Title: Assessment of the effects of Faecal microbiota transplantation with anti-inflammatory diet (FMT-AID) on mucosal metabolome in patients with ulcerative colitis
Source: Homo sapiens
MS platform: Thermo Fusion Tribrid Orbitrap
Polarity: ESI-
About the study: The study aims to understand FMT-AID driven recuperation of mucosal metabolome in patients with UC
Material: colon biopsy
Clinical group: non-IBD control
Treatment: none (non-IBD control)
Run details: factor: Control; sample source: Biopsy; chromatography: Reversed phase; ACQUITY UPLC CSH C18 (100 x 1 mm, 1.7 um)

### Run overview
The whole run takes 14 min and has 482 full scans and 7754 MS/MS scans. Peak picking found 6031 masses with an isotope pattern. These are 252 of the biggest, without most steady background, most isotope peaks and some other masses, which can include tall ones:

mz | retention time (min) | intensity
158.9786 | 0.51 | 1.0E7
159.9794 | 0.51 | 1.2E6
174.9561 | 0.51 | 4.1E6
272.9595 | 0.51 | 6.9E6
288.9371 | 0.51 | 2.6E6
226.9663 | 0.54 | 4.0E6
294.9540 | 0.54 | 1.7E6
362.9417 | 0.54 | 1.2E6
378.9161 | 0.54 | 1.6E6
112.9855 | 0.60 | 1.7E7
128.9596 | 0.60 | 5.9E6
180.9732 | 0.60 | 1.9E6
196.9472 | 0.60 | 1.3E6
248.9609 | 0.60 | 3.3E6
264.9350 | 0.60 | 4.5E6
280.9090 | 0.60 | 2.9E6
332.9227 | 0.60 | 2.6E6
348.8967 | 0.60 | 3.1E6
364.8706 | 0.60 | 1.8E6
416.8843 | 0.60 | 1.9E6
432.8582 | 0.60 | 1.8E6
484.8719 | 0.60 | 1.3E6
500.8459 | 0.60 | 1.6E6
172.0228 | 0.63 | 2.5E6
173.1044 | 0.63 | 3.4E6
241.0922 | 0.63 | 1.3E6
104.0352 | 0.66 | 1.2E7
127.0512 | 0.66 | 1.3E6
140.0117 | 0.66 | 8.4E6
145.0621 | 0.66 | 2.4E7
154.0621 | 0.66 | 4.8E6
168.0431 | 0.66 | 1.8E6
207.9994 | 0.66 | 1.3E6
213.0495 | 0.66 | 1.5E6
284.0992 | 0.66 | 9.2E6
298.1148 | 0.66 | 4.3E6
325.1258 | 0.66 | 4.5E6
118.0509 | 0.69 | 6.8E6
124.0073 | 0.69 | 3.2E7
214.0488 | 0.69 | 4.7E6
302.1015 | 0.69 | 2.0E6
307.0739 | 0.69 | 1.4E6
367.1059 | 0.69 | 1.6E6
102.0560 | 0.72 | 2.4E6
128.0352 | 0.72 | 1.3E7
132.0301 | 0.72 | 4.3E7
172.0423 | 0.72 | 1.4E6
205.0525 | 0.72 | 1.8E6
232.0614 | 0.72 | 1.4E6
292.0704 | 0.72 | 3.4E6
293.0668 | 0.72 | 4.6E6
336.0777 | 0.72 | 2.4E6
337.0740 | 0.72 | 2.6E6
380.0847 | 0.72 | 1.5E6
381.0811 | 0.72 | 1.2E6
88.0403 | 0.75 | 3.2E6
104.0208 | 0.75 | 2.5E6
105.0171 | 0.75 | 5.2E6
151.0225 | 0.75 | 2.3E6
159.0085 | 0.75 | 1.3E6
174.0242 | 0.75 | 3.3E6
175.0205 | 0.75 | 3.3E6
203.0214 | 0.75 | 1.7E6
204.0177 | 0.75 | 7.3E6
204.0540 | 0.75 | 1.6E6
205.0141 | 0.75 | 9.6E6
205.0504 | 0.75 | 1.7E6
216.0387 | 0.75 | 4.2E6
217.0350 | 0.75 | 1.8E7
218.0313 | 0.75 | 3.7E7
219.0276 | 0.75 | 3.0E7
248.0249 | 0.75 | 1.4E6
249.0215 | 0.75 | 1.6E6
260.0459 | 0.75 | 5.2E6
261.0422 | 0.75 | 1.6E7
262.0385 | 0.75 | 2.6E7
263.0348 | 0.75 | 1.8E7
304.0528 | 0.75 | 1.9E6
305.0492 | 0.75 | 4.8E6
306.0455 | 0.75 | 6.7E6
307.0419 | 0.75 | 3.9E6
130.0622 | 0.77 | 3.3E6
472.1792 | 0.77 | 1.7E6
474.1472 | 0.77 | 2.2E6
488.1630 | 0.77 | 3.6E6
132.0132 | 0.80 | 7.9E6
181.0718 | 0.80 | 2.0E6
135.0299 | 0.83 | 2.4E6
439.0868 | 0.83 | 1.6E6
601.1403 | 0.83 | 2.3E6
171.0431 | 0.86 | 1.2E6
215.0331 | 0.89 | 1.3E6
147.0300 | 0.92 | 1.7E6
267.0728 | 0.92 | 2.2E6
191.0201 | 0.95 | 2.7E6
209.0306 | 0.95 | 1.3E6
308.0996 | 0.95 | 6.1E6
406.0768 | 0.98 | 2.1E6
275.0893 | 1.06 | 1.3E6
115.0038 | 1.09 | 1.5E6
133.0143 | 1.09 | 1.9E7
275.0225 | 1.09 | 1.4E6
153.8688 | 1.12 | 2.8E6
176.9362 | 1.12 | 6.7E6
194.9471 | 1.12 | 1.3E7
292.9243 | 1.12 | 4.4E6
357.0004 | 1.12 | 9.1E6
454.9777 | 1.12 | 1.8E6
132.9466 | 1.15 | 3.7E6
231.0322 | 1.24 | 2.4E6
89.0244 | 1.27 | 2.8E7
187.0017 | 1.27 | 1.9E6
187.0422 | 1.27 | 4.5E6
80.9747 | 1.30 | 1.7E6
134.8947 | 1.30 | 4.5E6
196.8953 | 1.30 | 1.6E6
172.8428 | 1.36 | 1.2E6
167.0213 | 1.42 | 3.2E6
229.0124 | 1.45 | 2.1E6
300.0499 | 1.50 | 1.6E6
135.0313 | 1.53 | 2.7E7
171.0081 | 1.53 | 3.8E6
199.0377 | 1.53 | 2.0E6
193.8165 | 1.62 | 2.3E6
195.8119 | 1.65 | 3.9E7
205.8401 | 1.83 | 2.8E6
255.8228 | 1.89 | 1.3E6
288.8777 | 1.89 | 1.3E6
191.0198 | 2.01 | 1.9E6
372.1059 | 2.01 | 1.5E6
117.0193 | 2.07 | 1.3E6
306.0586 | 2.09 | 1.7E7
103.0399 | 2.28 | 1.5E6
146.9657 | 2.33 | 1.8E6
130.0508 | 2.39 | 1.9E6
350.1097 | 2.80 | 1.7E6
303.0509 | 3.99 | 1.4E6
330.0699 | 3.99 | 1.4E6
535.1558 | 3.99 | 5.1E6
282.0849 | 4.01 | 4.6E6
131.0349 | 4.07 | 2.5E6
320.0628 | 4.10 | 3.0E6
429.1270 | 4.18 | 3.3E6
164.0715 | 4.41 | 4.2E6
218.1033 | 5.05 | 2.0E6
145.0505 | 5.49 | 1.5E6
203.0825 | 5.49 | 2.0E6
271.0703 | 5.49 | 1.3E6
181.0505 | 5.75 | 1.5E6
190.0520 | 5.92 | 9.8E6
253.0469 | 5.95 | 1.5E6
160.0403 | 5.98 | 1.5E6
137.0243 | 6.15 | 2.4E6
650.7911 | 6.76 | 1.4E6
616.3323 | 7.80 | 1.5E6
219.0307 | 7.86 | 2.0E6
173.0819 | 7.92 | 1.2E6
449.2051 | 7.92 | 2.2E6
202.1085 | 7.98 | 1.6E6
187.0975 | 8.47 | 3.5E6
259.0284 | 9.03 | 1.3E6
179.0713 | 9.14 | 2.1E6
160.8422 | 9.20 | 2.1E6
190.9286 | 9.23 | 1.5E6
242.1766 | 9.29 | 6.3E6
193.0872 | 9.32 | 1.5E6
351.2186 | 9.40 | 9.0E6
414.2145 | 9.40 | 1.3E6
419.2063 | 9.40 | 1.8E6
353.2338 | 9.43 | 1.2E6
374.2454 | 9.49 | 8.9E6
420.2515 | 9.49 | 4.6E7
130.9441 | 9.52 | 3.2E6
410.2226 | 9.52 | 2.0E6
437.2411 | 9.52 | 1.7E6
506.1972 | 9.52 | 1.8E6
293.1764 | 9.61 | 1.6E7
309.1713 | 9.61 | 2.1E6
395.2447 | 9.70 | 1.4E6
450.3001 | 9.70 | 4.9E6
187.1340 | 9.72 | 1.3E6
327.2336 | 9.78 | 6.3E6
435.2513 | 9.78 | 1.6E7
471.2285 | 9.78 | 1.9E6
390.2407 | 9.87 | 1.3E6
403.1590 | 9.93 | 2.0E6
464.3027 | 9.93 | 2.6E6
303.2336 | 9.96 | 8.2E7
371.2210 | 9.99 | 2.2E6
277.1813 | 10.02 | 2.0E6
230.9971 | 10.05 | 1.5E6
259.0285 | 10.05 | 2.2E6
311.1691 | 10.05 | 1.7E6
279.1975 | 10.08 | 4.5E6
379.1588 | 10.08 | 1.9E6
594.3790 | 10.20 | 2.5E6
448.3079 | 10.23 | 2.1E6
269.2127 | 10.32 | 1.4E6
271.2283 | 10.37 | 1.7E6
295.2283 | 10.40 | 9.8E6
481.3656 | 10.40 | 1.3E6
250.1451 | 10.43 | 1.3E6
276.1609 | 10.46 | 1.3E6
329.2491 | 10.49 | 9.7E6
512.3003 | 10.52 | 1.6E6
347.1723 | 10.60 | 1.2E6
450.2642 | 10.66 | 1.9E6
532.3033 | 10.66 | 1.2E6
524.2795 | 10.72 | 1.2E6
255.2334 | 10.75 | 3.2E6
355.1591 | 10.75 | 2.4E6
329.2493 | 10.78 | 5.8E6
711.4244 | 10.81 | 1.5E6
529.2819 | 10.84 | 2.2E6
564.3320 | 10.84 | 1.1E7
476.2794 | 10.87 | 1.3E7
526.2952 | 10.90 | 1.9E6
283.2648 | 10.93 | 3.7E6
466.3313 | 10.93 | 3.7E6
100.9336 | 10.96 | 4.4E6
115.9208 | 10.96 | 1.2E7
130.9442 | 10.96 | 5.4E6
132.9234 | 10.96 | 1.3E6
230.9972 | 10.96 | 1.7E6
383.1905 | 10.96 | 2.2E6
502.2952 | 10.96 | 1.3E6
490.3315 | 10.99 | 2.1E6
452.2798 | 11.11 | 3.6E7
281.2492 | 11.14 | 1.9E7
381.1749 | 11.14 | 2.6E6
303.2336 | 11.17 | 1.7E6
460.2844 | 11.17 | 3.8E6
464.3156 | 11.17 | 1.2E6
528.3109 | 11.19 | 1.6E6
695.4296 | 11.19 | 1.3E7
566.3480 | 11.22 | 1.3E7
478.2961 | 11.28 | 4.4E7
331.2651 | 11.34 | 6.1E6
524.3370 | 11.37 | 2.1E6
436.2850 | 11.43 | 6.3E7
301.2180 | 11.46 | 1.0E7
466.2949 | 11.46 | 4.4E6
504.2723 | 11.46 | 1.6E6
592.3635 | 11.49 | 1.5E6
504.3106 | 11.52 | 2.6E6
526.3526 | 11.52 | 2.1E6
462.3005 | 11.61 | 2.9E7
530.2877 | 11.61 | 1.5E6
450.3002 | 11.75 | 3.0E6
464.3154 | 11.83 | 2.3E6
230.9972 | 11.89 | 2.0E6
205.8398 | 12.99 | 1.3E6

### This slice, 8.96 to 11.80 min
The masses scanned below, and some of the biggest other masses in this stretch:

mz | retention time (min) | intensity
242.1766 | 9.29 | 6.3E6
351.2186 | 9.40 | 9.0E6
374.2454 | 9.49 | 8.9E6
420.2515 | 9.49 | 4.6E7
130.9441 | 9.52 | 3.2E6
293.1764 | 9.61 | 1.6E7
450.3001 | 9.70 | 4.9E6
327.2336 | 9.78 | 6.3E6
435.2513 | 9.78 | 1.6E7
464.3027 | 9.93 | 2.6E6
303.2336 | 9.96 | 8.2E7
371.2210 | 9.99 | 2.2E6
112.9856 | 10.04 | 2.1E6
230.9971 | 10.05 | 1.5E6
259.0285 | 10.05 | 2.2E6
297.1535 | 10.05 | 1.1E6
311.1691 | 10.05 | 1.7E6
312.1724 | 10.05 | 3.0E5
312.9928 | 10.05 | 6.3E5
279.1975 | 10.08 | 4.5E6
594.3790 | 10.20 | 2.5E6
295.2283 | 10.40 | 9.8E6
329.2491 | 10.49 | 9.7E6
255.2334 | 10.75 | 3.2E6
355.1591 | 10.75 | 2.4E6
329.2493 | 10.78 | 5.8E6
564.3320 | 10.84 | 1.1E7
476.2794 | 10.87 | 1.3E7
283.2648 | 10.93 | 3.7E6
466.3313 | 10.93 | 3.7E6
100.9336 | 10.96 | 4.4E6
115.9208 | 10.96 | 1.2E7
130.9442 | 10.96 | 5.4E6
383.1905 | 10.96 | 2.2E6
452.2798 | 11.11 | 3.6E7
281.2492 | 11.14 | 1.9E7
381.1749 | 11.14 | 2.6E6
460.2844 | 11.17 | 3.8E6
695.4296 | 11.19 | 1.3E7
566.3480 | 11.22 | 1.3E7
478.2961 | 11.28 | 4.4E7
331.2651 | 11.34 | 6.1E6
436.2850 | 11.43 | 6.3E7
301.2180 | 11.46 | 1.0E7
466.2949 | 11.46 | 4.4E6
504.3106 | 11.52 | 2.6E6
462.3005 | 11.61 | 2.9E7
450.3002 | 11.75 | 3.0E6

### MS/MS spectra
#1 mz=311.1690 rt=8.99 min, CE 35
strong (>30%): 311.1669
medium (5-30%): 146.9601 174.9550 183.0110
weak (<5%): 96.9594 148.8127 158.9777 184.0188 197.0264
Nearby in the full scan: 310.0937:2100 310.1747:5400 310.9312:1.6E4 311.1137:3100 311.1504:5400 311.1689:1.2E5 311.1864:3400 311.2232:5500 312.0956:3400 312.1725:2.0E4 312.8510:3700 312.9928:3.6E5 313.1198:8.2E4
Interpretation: Composition C17H27O3S-; not identified further. Confidence 1.00. Likely class: Benzene and substituted derivatives.
Peak formulas, by exact mass:
- m/z 311.1669 C17H27O3S- precursor
- m/z 197.0264 C9H9O3S-
- m/z 184.0188 C8H8O3S-•
- m/z 183.0110 C8H7O3S-

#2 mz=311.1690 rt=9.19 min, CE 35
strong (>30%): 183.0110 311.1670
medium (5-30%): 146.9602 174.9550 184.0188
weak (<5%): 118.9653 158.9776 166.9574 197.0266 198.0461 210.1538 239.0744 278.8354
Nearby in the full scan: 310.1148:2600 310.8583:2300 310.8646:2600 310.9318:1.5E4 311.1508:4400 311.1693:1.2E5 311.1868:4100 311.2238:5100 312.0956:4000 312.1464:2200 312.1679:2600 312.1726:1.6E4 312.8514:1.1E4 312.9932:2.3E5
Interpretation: Composition C17H27O3S-; not identified further. Confidence 1.00.
Peak formulas, by exact mass:
- m/z 311.1670 C17H27O3S- precursor
- m/z 239.0744 C12H15O3S- (C5H12 lost)
- m/z 197.0266 C9H9O3S-
- m/z 184.0188 C8H8O3S-•
- m/z 183.0110 C8H7O3S-

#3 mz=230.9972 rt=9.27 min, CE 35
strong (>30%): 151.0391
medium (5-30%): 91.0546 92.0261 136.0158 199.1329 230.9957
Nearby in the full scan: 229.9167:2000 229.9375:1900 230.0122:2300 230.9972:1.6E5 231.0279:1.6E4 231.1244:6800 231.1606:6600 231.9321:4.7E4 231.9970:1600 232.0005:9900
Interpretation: C8H7O6S-; most likely C8H8O6S as [M-H]-. No structure assigned. Confidence 0.99.
Peak formulas, by exact mass:
- m/z 230.9957 C8H7O6S- precursor
- m/z 151.0391 C8H7O3- (SO3 lost)
- m/z 136.0158 C7H4O3-•
- m/z 92.0261 C6H4O-•
- m/z 91.0546 C7H7-
Chance of each structure for C8H8O6S [M-H]-:
- methyl-4-hydroxybenzoate O-sulfate, COC(=O)c1ccc(OS(=O)(=O)O)cc1 (0.49)
- Vanillin-4-sulfate, COc1cc(C=O)ccc1OS(=O)(=O)O (0.04)
- COC(=O)c1cccc(OS(=O)(=O)O)c1 (in silico) (0.03)
- other (0.44)

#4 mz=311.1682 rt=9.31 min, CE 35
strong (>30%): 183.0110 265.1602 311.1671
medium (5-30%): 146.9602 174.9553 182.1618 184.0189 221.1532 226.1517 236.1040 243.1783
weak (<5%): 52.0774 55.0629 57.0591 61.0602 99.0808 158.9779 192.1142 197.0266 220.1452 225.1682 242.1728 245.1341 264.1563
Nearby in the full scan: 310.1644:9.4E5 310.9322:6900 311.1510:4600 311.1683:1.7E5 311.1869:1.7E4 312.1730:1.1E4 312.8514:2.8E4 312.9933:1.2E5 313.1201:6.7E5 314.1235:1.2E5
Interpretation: Composition C17H27O3S-; not identified further. Confidence 0.99.
Peak formulas, by exact mass:
- m/z 311.1671 C17H27O3S- precursor
- m/z 221.1532 C14H21O2- (C3H6OS lost)
- m/z 220.1452 C14H20O2-•
- m/z 197.0266 C9H9O3S-
- m/z 184.0189 C8H8O3S-•
- m/z 183.0110 C8H7O3S-
- m/z 99.0808 C6H11O-

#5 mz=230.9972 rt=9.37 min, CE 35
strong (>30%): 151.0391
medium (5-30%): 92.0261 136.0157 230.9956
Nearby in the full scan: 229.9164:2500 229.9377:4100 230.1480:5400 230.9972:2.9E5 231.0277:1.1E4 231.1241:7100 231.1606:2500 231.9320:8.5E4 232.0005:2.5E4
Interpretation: C8H7O6S-; most likely C8H8O6S as [M-H]-. No structure assigned. Confidence 1.00.
Peak formulas, by exact mass:
- m/z 230.9956 C8H7O6S- precursor
- m/z 151.0391 C8H7O3- (SO3 lost)
- m/z 136.0157 C7H4O3-•
- m/z 92.0261 C6H4O-•
Chance of each structure for C8H8O6S [M-H]-:
- methyl-4-hydroxybenzoate O-sulfate, COC(=O)c1ccc(OS(=O)(=O)O)cc1 (0.49)
- Vanillin-4-sulfate, COc1cc(C=O)ccc1OS(=O)(=O)O (0.04)
- COC(=O)c1cccc(OS(=O)(=O)O)c1 (in silico) (0.03)
- other (0.44)

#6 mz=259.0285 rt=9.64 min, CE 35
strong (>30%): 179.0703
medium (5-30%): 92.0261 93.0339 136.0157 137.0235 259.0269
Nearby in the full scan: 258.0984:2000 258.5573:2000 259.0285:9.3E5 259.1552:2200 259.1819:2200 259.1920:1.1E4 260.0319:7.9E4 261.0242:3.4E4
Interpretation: Likely propyl 4-hydroxybenzoate sulfate, CCCOC(=O)c1ccc(OS(=O)(=O)O)cc1 (C10H12O6S, [M-H]-). Confidence 0.76.
Peak formulas, by exact mass:
- m/z 259.0269 C10H11O6S- precursor
- m/z 179.0703 C10H11O3- (piece *Oc1ccc(C(=O)OCCC)cc1)
- m/z 137.0235 C7H5O3-
- m/z 93.0339 C6H5O-
- m/z 92.0261 C6H4O-•
Chance of each structure for C10H12O6S [M-H]-:
- propyl 4-hydroxybenzoate sulfate, CCCOC(=O)c1ccc(OS(=O)(=O)O)cc1 (0.76)
- other (0.24)

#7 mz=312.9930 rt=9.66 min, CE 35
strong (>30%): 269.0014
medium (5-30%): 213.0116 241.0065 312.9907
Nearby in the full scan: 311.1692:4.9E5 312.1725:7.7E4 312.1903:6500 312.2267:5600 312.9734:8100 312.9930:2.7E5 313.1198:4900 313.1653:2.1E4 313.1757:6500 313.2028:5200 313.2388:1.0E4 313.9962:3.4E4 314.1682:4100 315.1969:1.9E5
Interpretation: C14H5N2O5S-; most likely C14H6N2O5S as [M-H]-. No structure assigned. Confidence 0.72.

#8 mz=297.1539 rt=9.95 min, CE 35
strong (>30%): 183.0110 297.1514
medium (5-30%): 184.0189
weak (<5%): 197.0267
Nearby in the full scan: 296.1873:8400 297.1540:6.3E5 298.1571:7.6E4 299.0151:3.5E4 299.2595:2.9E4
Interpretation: C16H25O3S-; most likely C16H26O3S as [M-H]-. No structure assigned. Confidence 1.00.
Peak formulas, by exact mass:
- m/z 297.1514 C16H25O3S- precursor
- m/z 197.0267 C9H9O3S-
- m/z 184.0189 C8H8O3S-•
- m/z 183.0110 C8H7O3S-
Chance of each structure for C16H26O3S [M-H]-:
- 4-decan-3-ylbenzenesulfonic acid, CCCCCCCC(CC)c1ccc(S(=O)(=O)O)cc1 (0.19)
- 4-decan-2-ylbenzenesulfonic acid, CCCCCCCCC(C)c1ccc(S(=O)(=O)O)cc1 (0.07)
- 4-decylbenzenesulfonic acid, CCCCCCCCCCc1ccc(S(=O)(=O)O)cc1 (0.05)
- 4-decan-5-ylbenzenesulfonic acid, CCCCCC(CCCC)c1ccc(S(=O)(=O)O)cc1 (0.04)
- C10-LAS, CCCCCCC(CCC)c1ccc(S(=O)(=O)O)cc1 (0.04)
- other (0.61)

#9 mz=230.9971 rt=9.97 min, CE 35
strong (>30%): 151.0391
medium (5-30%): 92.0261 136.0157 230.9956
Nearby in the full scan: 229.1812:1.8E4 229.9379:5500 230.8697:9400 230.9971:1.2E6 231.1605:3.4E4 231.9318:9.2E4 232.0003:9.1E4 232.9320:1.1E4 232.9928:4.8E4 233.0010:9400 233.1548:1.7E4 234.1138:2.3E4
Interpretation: C8H7O6S-; most likely C8H8O6S as [M-H]-. No structure assigned. Confidence 1.00.
Peak formulas, by exact mass:
- m/z 230.9956 C8H7O6S- precursor
- m/z 151.0391 C8H7O3- (SO3 lost)
- m/z 136.0157 C7H4O3-•
- m/z 92.0261 C6H4O-•
Chance of each structure for C8H8O6S [M-H]-:
- methyl-4-hydroxybenzoate O-sulfate, COC(=O)c1ccc(OS(=O)(=O)O)cc1 (0.49)
- Vanillin-4-sulfate, COc1cc(C=O)ccc1OS(=O)(=O)O (0.04)
- COC(=O)c1cccc(OS(=O)(=O)O)c1 (in silico) (0.03)
- other (0.44)

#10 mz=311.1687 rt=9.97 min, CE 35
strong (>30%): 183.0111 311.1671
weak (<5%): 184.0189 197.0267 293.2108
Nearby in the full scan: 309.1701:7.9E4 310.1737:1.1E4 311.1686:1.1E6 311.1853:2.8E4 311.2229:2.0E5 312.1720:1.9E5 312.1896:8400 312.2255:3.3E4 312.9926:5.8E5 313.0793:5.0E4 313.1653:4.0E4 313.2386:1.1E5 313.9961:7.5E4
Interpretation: Composition C17H27O3S-; not identified further. Confidence 1.00.
Peak formulas, by exact mass:
- m/z 311.1671 C17H27O3S- precursor
- m/z 197.0267 C9H9O3S-
- m/z 184.0189 C8H8O3S-•
- m/z 183.0111 C8H7O3S-

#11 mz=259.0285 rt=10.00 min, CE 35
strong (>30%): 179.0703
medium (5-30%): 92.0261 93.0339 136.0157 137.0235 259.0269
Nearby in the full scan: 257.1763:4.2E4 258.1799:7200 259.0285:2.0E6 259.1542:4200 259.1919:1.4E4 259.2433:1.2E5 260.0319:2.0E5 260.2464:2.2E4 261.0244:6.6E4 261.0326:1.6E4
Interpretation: Composition C10H11O6S-; not identified further. Confidence 1.00.
Peak formulas, by exact mass:
- m/z 259.0269 C10H11O6S- precursor
- m/z 179.0703 C10H11O3- (SO3 lost)
- m/z 137.0235 C7H5O3-
- m/z 93.0339 C6H5O-
- m/z 92.0261 C6H4O-•

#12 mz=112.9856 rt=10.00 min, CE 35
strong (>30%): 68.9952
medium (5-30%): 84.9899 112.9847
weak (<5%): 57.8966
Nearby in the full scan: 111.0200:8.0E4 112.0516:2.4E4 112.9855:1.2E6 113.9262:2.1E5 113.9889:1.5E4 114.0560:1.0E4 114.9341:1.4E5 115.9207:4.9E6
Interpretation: C2F3O2-; most likely C2HF3O2 as [M-H]-. No structure assigned. Confidence 0.97.
Peak formulas, by exact mass:
- m/z 112.9847 C2F3O2- precursor
- m/z 84.9899 CF3O- (CO lost)
- m/z 68.9952 CF3- (CO2 lost)
Chance of each structure for C2HF3O2 [M-H]-:
- Trifluoroacetic acid, O=C(O)C(F)(F)F (0.49)
- 2,2-difluoro-2-hydroxyacetyl fluoride, O=C(F)C(O)(F)F (0.16)
- difluoromethyl carbonofluoridate, O=C(F)OC(F)F (0.04)
- other (0.31)

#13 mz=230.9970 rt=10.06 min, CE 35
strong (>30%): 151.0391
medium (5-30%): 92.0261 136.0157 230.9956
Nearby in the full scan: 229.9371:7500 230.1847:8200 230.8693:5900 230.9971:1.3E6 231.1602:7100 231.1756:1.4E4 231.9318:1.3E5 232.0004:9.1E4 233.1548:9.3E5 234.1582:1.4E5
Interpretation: C8H7O6S-; most likely C8H8O6S as [M-H]-. No structure assigned. Confidence 1.00.
Peak formulas, by exact mass:
- m/z 230.9956 C8H7O6S- precursor
- m/z 151.0391 C8H7O3- (SO3 lost)
- m/z 136.0157 C7H4O3-•
- m/z 92.0261 C6H4O-•
Chance of each structure for C8H8O6S [M-H]-:
- methyl-4-hydroxybenzoate O-sulfate, COC(=O)c1ccc(OS(=O)(=O)O)cc1 (0.49)
- Vanillin-4-sulfate, COc1cc(C=O)ccc1OS(=O)(=O)O (0.04)
- COC(=O)c1cccc(OS(=O)(=O)O)c1 (in silico) (0.03)
- other (0.44)

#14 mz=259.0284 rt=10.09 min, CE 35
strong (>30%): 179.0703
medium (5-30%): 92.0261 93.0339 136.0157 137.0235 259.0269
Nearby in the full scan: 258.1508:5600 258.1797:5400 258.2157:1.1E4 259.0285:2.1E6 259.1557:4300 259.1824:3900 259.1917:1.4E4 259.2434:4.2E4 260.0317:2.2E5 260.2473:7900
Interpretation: Composition C10H11O6S-; not identified further. Confidence 1.00.
Peak formulas, by exact mass:
- m/z 259.0269 C10H11O6S- precursor
- m/z 179.0703 C10H11O3- (SO3 lost)
- m/z 137.0235 C7H5O3-
- m/z 93.0339 C6H5O-
- m/z 92.0261 C6H4O-•

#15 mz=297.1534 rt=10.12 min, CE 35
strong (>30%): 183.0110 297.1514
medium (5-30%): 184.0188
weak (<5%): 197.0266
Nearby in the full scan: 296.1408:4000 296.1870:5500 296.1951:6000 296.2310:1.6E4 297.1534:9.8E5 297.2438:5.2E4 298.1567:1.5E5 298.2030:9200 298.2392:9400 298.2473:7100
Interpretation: C16H25O3S-; most likely C16H26O3S as [M-H]-. No structure assigned. Confidence 1.00.
Peak formulas, by exact mass:
- m/z 297.1514 C16H25O3S- precursor
- m/z 197.0266 C9H9O3S-
- m/z 184.0188 C8H8O3S-•
- m/z 183.0110 C8H7O3S-
Chance of each structure for C16H26O3S [M-H]-:
- 4-decan-3-ylbenzenesulfonic acid, CCCCCCCC(CC)c1ccc(S(=O)(=O)O)cc1 (0.19)
- 4-decan-2-ylbenzenesulfonic acid, CCCCCCCCC(C)c1ccc(S(=O)(=O)O)cc1 (0.07)
- 4-decylbenzenesulfonic acid, CCCCCCCCCCc1ccc(S(=O)(=O)O)cc1 (0.05)
- 4-decan-5-ylbenzenesulfonic acid, CCCCCC(CCCC)c1ccc(S(=O)(=O)O)cc1 (0.04)
- C10-LAS, CCCCCCC(CCC)c1ccc(S(=O)(=O)O)cc1 (0.04)
- other (0.61)

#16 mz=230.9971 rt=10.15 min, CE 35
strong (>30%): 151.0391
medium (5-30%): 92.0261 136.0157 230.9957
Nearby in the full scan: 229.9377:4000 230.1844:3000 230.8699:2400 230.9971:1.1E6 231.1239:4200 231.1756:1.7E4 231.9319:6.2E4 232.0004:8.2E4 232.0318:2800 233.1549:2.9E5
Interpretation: C8H7O6S-; most likely C8H8O6S as [M-H]-. No structure assigned. Confidence 1.00.
Peak formulas, by exact mass:
- m/z 230.9957 C8H7O6S- precursor
- m/z 151.0391 C8H7O3- (SO3 lost)
- m/z 136.0157 C7H4O3-•
- m/z 92.0261 C6H4O-•
Chance of each structure for C8H8O6S [M-H]-:
- methyl-4-hydroxybenzoate O-sulfate, COC(=O)c1ccc(OS(=O)(=O)O)cc1 (0.49)
- Vanillin-4-sulfate, COc1cc(C=O)ccc1OS(=O)(=O)O (0.04)
- COC(=O)c1cccc(OS(=O)(=O)O)c1 (in silico) (0.03)
- other (0.44)

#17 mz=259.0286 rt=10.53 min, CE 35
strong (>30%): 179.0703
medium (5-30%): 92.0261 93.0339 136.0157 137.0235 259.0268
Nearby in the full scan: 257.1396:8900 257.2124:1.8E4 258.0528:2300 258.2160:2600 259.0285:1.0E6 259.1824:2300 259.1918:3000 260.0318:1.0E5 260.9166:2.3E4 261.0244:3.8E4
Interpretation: Likely propyl 4-hydroxybenzoate sulfate, CCCOC(=O)c1ccc(OS(=O)(=O)O)cc1 (C10H12O6S, [M-H]-). Confidence 0.76.
Peak formulas, by exact mass:
- m/z 259.0268 C10H11O6S- precursor
- m/z 179.0703 C10H11O3- (piece *Oc1ccc(C(=O)OCCC)cc1)
- m/z 137.0235 C7H5O3-
- m/z 93.0339 C6H5O-
- m/z 92.0261 C6H4O-•
Chance of each structure for C10H12O6S [M-H]-:
- propyl 4-hydroxybenzoate sulfate, CCCOC(=O)c1ccc(OS(=O)(=O)O)cc1 (0.76)
- other (0.24)

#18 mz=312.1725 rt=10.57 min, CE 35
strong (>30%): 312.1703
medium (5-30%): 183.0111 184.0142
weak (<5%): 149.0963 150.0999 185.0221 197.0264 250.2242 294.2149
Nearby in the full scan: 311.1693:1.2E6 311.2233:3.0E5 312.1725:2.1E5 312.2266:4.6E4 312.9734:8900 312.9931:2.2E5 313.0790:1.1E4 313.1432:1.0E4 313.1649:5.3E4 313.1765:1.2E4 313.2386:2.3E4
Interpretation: Composition C17H27O3S-; not identified further. The selected precursor is its M+1 isotope peak.

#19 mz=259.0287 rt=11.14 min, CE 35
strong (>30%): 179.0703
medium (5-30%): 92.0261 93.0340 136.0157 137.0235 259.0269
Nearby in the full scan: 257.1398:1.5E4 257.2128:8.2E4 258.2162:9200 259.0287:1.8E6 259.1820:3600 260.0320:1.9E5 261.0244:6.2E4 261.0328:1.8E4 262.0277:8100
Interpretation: Likely propyl 4-hydroxybenzoate sulfate, CCCOC(=O)c1ccc(OS(=O)(=O)O)cc1 (C10H12O6S, [M-H]-). Confidence 0.76.
Peak formulas, by exact mass:
- m/z 259.0269 C10H11O6S- precursor
- m/z 179.0703 C10H11O3- (piece *Oc1ccc(C(=O)OCCC)cc1)
- m/z 137.0235 C7H5O3-
- m/z 93.0340 C6H5O-
Chance of each structure for C10H12O6S [M-H]-:
- propyl 4-hydroxybenzoate sulfate, CCCOC(=O)c1ccc(OS(=O)(=O)O)cc1 (0.76)
- other (0.24)

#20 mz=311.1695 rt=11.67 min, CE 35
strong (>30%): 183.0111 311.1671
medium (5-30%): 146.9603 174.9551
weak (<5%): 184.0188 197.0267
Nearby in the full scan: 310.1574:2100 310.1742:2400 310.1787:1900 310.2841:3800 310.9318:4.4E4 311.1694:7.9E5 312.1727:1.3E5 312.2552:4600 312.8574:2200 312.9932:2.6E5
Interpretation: Composition C17H27O3S-; not identified further. Confidence 1.00. Likely class: Benzene and substituted derivatives.
Peak formulas, by exact mass:
- m/z 311.1671 C17H27O3S- precursor
- m/z 197.0267 C9H9O3S-
- m/z 184.0188 C8H8O3S-•
- m/z 183.0111 C8H7O3S-

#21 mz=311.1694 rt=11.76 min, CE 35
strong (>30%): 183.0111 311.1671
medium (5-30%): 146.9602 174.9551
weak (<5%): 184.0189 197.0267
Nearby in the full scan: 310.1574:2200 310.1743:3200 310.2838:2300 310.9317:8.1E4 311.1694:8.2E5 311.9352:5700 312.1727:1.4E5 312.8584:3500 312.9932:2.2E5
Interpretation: Composition C17H27O3S-; not identified further. Confidence 1.00.
Peak formulas, by exact mass:
- m/z 311.1671 C17H27O3S- precursor
- m/z 197.0267 C9H9O3S-
- m/z 184.0189 C8H8O3S-•
- m/z 183.0111 C8H7O3S-

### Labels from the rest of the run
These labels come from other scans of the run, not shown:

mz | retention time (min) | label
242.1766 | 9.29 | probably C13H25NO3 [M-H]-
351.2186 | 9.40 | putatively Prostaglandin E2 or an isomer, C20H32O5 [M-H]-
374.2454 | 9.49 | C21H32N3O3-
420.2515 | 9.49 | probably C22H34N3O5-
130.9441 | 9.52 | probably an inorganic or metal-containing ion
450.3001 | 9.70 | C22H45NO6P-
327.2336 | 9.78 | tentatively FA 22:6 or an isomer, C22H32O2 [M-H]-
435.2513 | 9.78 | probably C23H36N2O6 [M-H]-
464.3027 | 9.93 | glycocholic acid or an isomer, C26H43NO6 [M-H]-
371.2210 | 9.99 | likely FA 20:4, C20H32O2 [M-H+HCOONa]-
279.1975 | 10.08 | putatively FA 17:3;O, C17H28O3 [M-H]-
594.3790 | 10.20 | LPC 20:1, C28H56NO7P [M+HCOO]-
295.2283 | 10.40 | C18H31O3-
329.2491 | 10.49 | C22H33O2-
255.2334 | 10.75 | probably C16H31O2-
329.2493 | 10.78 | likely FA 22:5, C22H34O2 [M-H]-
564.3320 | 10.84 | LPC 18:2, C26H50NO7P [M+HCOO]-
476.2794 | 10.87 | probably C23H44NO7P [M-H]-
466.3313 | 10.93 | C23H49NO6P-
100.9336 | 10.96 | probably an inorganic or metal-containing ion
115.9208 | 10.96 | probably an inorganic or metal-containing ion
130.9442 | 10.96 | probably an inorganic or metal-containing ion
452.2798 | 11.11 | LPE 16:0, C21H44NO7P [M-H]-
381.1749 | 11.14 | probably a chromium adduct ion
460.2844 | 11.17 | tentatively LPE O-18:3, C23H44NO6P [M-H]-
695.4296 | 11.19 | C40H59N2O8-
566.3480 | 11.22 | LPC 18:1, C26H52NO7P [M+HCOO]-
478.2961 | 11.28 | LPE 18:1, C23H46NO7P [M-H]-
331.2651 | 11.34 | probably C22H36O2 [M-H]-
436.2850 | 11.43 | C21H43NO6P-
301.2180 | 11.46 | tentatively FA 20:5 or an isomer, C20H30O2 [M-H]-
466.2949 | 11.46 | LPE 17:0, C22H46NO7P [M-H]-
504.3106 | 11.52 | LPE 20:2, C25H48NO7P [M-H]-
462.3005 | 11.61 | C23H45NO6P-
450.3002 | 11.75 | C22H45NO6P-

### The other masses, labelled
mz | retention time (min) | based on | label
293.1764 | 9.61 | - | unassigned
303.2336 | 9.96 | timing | probably [M-H]- of the molecule that gives 371.2210 (likely FA 20:4)
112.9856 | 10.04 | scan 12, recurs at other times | probably C2HF3O2 [M-H]- (perhaps background, or a peak's tail)
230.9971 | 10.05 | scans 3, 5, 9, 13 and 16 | probably C8H8O6S [M-H]-
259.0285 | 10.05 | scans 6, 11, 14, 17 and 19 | likely propyl 4-hydroxybenzoate sulfate, C10H12O6S [M-H]-
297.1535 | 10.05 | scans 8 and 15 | probably C16H26O3S [M-H]-
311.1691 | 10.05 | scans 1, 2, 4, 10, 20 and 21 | C17H27O3S-
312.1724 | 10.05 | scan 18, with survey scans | probably an isotope peak of 311.1691
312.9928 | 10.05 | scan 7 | probably C14H6N2O5S [M-H]-
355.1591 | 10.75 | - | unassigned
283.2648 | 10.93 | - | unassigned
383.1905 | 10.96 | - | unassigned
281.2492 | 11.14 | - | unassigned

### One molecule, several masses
- At 9.99 min, 2 masses probably come from one molecule, likely FA 20:4 (C20H32O2): 371.2210 [M-H+HCOONa]- and 303.2336 [M-H]-.